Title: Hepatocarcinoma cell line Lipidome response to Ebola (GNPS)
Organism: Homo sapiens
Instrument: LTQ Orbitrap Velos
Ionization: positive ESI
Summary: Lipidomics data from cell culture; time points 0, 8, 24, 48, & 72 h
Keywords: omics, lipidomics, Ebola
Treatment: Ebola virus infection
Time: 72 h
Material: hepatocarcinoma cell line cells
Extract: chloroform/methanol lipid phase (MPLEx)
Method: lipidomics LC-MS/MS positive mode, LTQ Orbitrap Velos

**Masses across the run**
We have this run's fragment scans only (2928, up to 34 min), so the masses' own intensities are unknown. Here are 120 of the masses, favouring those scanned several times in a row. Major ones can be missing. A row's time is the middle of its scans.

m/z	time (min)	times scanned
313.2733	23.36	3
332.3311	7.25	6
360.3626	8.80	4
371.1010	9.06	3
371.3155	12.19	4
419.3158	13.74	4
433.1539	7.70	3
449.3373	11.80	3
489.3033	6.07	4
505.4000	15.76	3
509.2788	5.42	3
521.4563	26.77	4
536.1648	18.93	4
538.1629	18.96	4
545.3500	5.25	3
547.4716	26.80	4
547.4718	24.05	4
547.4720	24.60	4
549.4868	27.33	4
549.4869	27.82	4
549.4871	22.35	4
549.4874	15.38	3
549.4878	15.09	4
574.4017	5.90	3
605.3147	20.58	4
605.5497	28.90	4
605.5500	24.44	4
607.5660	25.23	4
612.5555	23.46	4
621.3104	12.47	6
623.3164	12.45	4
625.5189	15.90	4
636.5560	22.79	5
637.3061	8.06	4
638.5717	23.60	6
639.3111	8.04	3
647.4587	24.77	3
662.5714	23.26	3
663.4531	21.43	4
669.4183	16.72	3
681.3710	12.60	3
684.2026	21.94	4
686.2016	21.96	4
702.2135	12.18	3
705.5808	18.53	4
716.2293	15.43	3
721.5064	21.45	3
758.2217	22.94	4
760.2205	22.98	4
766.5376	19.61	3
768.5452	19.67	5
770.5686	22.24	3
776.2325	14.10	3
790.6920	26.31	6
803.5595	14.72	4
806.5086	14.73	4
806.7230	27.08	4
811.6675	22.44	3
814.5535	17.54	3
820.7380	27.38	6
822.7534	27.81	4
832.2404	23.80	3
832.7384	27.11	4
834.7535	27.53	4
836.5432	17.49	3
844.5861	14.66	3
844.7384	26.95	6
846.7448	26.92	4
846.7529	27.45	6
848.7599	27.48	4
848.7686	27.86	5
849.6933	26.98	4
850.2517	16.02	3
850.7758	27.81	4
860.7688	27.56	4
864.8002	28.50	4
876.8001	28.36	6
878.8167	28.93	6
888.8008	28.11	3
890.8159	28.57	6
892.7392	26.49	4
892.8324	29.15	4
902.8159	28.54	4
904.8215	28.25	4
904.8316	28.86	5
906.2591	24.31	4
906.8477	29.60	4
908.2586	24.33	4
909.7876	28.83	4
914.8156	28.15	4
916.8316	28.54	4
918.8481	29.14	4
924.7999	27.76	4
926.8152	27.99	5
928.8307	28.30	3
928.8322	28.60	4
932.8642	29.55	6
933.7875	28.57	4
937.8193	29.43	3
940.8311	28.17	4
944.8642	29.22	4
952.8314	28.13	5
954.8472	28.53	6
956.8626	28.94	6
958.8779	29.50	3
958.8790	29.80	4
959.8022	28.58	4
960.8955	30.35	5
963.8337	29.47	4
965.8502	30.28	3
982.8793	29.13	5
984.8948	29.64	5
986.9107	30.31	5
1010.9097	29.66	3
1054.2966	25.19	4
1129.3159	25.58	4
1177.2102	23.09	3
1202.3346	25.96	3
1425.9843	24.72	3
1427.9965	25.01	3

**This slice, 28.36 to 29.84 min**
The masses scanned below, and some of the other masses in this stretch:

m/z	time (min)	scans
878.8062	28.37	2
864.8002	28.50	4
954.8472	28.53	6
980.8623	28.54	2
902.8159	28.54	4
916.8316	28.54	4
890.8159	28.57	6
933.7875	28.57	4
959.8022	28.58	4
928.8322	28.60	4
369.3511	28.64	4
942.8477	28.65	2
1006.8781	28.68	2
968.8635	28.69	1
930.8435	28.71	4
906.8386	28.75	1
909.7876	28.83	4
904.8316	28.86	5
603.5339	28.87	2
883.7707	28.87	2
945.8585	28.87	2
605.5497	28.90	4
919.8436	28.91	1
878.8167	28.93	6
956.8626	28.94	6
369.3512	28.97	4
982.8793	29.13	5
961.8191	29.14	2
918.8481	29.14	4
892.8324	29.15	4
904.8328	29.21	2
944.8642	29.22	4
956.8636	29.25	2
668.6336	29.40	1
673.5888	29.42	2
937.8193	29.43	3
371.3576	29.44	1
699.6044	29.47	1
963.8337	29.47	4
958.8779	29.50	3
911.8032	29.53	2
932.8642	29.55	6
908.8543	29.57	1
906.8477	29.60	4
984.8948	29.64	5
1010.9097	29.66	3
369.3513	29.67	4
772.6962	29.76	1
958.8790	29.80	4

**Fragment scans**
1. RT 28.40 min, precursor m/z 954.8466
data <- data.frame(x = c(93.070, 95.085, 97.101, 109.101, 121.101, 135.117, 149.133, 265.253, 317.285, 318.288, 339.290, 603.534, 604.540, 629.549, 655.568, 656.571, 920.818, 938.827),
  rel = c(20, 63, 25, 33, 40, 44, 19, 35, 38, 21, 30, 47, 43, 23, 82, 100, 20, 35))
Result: triacylglycerol; TG 58:5; C61H108O6; [M+NH4]+. Sum composition; the individual chains are not resolved.
Assigned peaks: 93.070: C7H9+; 95.085: C7H11+; 97.101: C7H13+; 109.101: C8H13+; 121.101: C9H13+; 135.117: C10H15+; 149.133: C11H17+; 265.253: C18H33O+; 317.285: C22H37O+; 339.290: C21H39O3+; 603.534: C39H71O4+; 655.568: C43H75O4+; 920.818: C61H108O5+•

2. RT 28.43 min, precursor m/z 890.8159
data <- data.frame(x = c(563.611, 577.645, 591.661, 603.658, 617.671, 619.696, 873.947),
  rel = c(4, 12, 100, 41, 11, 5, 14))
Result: Ion formula probably C56H108NO6+.

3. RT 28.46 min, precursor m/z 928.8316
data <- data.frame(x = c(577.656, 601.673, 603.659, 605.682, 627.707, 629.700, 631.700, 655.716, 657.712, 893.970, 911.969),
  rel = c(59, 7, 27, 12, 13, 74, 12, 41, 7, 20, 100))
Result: Ion formula probably C59H110NO6+.

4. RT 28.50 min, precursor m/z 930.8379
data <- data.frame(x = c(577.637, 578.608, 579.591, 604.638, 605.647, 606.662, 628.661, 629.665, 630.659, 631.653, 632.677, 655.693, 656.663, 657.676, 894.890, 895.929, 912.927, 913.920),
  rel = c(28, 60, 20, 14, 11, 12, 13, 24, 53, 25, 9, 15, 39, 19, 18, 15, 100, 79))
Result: Ion formula probably C59H110NO6+. What was isolated is the M+2 isotope of that ion.

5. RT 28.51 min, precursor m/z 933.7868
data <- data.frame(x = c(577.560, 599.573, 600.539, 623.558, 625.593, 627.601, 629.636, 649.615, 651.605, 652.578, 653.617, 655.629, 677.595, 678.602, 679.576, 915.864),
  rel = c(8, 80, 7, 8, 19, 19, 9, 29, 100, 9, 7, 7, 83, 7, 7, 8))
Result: Ion formula probably C59H106NaO6+. This scan alone may not settle the call.

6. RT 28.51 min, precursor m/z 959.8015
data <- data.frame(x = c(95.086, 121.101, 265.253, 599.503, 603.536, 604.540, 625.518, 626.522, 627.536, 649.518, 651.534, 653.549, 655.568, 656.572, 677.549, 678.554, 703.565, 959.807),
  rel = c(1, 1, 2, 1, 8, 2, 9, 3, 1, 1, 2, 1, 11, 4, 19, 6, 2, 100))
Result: Elutes with scan 1, and the two masses fit one molecule, C61H108O6, as [M+NH4]+ there and [M+Na]+ here. The ion is then C61H108NaO6+.
Assigned peaks: 95.086: C7H11+; 121.101: C9H13+; 265.253: C18H33O+; 603.536: C39H71O4+; 655.568: C43H75O4+; 703.565: C45H76NaO4+; 959.807: precursor

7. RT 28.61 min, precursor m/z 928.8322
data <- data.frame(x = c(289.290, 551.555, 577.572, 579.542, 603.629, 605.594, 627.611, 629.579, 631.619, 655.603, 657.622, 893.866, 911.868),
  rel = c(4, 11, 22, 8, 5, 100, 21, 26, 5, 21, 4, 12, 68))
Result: Ion formula probably C59H110NO6+.

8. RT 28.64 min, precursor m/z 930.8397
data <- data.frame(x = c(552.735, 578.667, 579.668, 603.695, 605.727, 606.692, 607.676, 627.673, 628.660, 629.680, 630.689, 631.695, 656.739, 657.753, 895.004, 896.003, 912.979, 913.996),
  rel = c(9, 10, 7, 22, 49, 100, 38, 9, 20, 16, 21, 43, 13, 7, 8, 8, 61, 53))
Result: Ion formula probably C59H110NO6+. What was isolated is the M+2 isotope of that ion.

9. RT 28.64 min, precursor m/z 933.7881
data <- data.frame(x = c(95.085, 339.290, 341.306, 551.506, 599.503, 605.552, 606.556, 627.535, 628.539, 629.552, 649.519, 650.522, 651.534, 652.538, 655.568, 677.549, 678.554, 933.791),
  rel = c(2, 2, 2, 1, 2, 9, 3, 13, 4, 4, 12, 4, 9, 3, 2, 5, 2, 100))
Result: Ion formula probably C59H106NaO6+.
Assigned peaks: 95.085: C7H11+; 339.290: C21H39O3+; 341.306: C21H41O3+; 551.506: C35H67O4+; 605.552: C39H73O4+; 629.552: C41H73O4+; 649.519: C41H70NaO4+; 655.568: C43H75O4+; 677.549: C43H74NaO4+; 933.791: precursor

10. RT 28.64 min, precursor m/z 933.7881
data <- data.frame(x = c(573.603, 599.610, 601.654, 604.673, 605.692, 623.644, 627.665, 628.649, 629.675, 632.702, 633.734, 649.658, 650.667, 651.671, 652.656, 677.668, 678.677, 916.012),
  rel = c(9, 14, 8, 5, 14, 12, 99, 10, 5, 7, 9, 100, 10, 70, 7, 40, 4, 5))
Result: Ion formula probably C59H106NaO6+. This scan alone may not settle the call.

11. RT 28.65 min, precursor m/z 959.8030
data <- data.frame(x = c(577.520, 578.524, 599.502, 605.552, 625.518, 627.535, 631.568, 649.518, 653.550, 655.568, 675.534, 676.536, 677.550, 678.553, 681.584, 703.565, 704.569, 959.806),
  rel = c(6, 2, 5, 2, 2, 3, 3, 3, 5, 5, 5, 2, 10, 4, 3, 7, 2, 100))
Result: This mass peaks at the same time as that of scan 1, and together they fit one molecule, C61H108O6, as [M+NH4]+ there and [M+Na]+ here. The ion is then C61H108NaO6+.
Assigned peaks: 577.520: C37H69O4+; 605.552: C39H73O4+; 631.568: C41H75O4+; 655.568: C43H75O4+; 675.534: C43H72NaO4+; 681.584: C45H77O4+; 703.565: C45H76NaO4+; 959.806: precursor

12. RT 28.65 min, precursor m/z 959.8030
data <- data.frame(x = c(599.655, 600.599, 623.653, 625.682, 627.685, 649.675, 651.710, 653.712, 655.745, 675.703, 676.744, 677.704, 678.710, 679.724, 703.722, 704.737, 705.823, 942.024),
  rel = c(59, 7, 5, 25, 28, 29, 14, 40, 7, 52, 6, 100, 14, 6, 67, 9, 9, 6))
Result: This mass peaks at the same time as that of scan 1, and together they fit one molecule, C61H108O6, as [M+NH4]+ there and [M+Na]+ here. The ion is then C61H108NaO6+.

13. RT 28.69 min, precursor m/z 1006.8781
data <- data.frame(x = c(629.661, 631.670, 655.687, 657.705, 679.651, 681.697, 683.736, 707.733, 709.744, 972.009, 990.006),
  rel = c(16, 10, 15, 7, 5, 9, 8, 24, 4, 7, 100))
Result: Ion formula probably C65H116NO6+. This scan alone may not settle the call. Much of the strong signal is not assigned to this ion.

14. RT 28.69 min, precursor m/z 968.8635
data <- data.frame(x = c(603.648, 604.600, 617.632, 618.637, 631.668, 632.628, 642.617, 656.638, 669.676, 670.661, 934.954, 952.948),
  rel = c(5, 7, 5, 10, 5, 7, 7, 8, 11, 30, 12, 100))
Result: Ion formula probably C62H114NO6+. Much of the strong signal is not assigned to this ion.

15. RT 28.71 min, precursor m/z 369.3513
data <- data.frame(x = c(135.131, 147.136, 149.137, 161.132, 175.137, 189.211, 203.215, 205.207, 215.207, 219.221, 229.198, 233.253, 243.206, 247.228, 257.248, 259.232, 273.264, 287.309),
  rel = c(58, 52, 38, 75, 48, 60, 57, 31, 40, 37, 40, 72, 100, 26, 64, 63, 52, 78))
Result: Ion formula probably C27H45+. This scan alone may not settle the call. Much of the strong signal is not assigned to this ion.

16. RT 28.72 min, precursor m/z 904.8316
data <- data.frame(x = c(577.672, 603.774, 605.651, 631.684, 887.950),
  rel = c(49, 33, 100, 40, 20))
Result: Ion formula probably C57H110NO6+.

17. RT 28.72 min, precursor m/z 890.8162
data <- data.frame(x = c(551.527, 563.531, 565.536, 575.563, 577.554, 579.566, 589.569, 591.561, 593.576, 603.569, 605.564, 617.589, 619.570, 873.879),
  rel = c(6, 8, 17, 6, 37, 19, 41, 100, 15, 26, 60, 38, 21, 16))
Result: Ion formula probably C56H108NO6+. This scan alone may not settle the call.

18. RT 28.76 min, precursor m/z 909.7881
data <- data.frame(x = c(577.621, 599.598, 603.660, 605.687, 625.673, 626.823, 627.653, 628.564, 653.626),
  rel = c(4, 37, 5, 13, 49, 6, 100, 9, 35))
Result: The ion is C57H106NaO6+. This scan alone may not settle the call.

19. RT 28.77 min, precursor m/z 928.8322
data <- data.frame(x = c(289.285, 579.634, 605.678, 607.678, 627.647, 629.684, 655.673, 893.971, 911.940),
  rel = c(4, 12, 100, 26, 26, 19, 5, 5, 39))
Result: Ion formula probably C59H110NO6+.

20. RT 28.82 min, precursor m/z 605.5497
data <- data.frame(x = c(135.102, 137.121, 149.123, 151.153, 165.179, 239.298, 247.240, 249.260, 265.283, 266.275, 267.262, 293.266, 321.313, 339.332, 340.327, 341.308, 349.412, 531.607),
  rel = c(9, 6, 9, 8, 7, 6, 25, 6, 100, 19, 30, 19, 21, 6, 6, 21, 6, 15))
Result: Ion formula probably C39H73O4+.

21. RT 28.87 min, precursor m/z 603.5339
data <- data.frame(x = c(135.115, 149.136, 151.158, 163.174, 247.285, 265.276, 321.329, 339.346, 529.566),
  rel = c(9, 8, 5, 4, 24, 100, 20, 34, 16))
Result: Ion formula probably C39H71O4+. Much of the strong signal is not assigned to this ion.

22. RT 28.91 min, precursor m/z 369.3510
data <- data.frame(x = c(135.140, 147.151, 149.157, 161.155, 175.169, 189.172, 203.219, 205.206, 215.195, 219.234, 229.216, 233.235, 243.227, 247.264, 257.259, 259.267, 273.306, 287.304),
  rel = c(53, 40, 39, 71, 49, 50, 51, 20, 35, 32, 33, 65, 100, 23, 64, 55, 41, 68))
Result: Ion formula probably C27H45+. This scan alone may not settle the call. Much of the strong signal is not assigned to this ion.

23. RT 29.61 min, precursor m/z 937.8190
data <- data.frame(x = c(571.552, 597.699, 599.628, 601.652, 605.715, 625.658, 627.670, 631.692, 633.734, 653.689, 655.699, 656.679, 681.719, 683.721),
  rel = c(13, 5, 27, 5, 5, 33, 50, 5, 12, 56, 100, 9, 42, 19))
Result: Ion formula probably C59H110NaO6+. This scan alone may not settle the call.

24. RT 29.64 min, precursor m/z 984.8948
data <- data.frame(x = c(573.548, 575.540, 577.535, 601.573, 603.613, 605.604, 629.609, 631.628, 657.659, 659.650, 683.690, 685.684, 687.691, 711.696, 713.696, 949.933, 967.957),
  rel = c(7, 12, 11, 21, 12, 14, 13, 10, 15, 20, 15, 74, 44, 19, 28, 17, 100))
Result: The ion is C63H118NO6+. This scan alone may not settle the call.

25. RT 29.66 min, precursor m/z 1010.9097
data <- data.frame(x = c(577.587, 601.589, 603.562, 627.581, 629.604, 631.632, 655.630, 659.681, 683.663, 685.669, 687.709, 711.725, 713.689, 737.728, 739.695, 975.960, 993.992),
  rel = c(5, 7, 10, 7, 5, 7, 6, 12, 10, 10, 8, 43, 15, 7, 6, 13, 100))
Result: Ion formula probably C65H120NO6+. Much of the strong signal is not assigned to this ion.

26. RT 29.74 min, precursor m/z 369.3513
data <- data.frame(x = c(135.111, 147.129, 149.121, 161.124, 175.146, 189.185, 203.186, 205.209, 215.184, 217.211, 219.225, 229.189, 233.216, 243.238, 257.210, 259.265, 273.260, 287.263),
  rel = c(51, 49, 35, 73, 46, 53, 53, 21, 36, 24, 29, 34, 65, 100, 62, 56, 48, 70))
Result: Ion formula probably C27H45+. This scan alone may not settle the call. Much of the strong signal is not assigned to this ion.

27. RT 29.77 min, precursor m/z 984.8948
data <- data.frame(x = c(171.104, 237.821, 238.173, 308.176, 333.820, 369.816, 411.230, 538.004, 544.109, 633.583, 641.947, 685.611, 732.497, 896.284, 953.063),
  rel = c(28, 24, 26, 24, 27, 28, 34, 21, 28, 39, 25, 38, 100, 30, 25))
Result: The ion is C63H118NO6+.

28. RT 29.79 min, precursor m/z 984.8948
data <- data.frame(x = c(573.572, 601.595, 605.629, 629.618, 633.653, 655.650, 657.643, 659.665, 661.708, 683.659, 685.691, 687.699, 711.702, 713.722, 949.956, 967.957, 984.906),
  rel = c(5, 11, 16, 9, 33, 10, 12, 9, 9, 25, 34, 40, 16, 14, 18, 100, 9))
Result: Ion formula probably C63H118NO6+.

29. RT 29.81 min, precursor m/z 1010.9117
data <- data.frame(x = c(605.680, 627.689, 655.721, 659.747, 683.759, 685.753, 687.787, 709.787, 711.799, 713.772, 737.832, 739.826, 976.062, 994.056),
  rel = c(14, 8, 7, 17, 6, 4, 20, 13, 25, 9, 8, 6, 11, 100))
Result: Ion formula probably C65H120NO6+. Much of the strong signal is not assigned to this ion.

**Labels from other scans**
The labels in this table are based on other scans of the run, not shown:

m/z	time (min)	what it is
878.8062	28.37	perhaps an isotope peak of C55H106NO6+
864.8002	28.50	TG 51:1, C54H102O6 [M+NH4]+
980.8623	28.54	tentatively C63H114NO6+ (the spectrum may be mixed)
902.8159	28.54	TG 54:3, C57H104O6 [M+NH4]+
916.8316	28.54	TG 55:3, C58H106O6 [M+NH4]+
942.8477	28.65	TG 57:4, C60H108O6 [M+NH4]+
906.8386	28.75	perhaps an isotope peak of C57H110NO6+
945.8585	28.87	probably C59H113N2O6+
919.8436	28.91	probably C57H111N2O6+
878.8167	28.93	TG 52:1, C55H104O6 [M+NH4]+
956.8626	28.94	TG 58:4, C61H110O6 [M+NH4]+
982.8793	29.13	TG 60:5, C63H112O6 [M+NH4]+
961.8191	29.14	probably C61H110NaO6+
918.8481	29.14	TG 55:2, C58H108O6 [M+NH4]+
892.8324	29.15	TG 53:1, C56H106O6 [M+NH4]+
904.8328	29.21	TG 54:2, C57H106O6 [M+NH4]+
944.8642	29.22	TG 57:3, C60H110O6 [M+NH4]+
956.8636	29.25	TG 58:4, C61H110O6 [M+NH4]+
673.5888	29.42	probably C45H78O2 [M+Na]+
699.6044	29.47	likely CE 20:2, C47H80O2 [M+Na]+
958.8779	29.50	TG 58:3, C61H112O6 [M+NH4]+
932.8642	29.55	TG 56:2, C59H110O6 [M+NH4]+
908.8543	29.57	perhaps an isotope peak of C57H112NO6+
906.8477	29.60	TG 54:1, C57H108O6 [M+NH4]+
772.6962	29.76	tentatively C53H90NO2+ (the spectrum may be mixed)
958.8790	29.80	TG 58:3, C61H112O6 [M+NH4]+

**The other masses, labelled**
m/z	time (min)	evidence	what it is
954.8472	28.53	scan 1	TG 58:5, C61H108O6 [M+NH4]+
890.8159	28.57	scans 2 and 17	tentatively C56H108NO6+
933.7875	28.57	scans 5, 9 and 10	tentatively C59H106NaO6+
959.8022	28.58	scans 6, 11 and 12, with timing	probably [M+Na]+ of the molecule that gives 954.8472 (TG 58:5)
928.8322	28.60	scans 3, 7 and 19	tentatively C59H110NO6+
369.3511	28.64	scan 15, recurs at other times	tentatively C27H45+ (the spectrum may be mixed) (perhaps background, or a peak's tail)
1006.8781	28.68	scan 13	tentatively C65H116NO6+ (the spectrum may be mixed)
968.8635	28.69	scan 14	tentatively C62H114NO6+ (the spectrum may be mixed)
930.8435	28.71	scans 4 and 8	perhaps an isotope peak of C59H110NO6+
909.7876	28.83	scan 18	probably C57H106NaO6+
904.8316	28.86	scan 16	tentatively C57H110NO6+
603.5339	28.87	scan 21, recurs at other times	tentatively C39H71O4+ (the spectrum may be mixed) (perhaps background, or a peak's tail)
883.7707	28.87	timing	probably [M+Na]+ of the molecule that gives 878.8167 (TG 52:1)
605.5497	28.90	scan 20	tentatively C39H73O4+
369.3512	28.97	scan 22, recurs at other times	tentatively C27H45+ (the spectrum may be mixed) (perhaps background, or a peak's tail)
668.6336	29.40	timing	probably [M+NH4]+ of the molecule that gives 673.5888 (C45H78O2)
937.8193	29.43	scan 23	tentatively C59H110NaO6+
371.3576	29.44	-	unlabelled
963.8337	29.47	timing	probably [M+Na]+ of the molecule that gives 958.8779 (TG 58:3)
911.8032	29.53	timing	probably [M+Na]+ of the molecule that gives 906.8477 (TG 54:1)
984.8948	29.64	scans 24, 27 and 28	probably C63H118NO6+
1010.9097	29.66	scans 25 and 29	tentatively C65H120NO6+ (the spectrum may be mixed)
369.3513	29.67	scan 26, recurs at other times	tentatively C27H45+ (the spectrum may be mixed) (perhaps background, or a peak's tail)

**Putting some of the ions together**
- At 28.53 min, 2 masses probably come from one molecule, TG 58:5 (C61H108O6): 954.8472 [M+NH4]+ and 959.8022 [M+Na]+.
- At 28.93 min, 2 masses probably come from one molecule, TG 52:1 (C55H104O6): 878.8167 [M+NH4]+ and 883.7707 [M+Na]+.
- At 29.42 min, 2 masses probably come from one molecule, C45H78O2: 673.5888 [M+Na]+ and 668.6336 [M+NH4]+.
- At 29.50 min, 2 masses probably come from one molecule, TG 58:3 (C61H112O6): 958.8779 [M+NH4]+ and 963.8337 [M+Na]+.
- At 29.60 min, 2 masses probably come from one molecule, TG 54:1 (C57H108O6): 906.8477 [M+NH4]+ and 911.8032 [M+Na]+.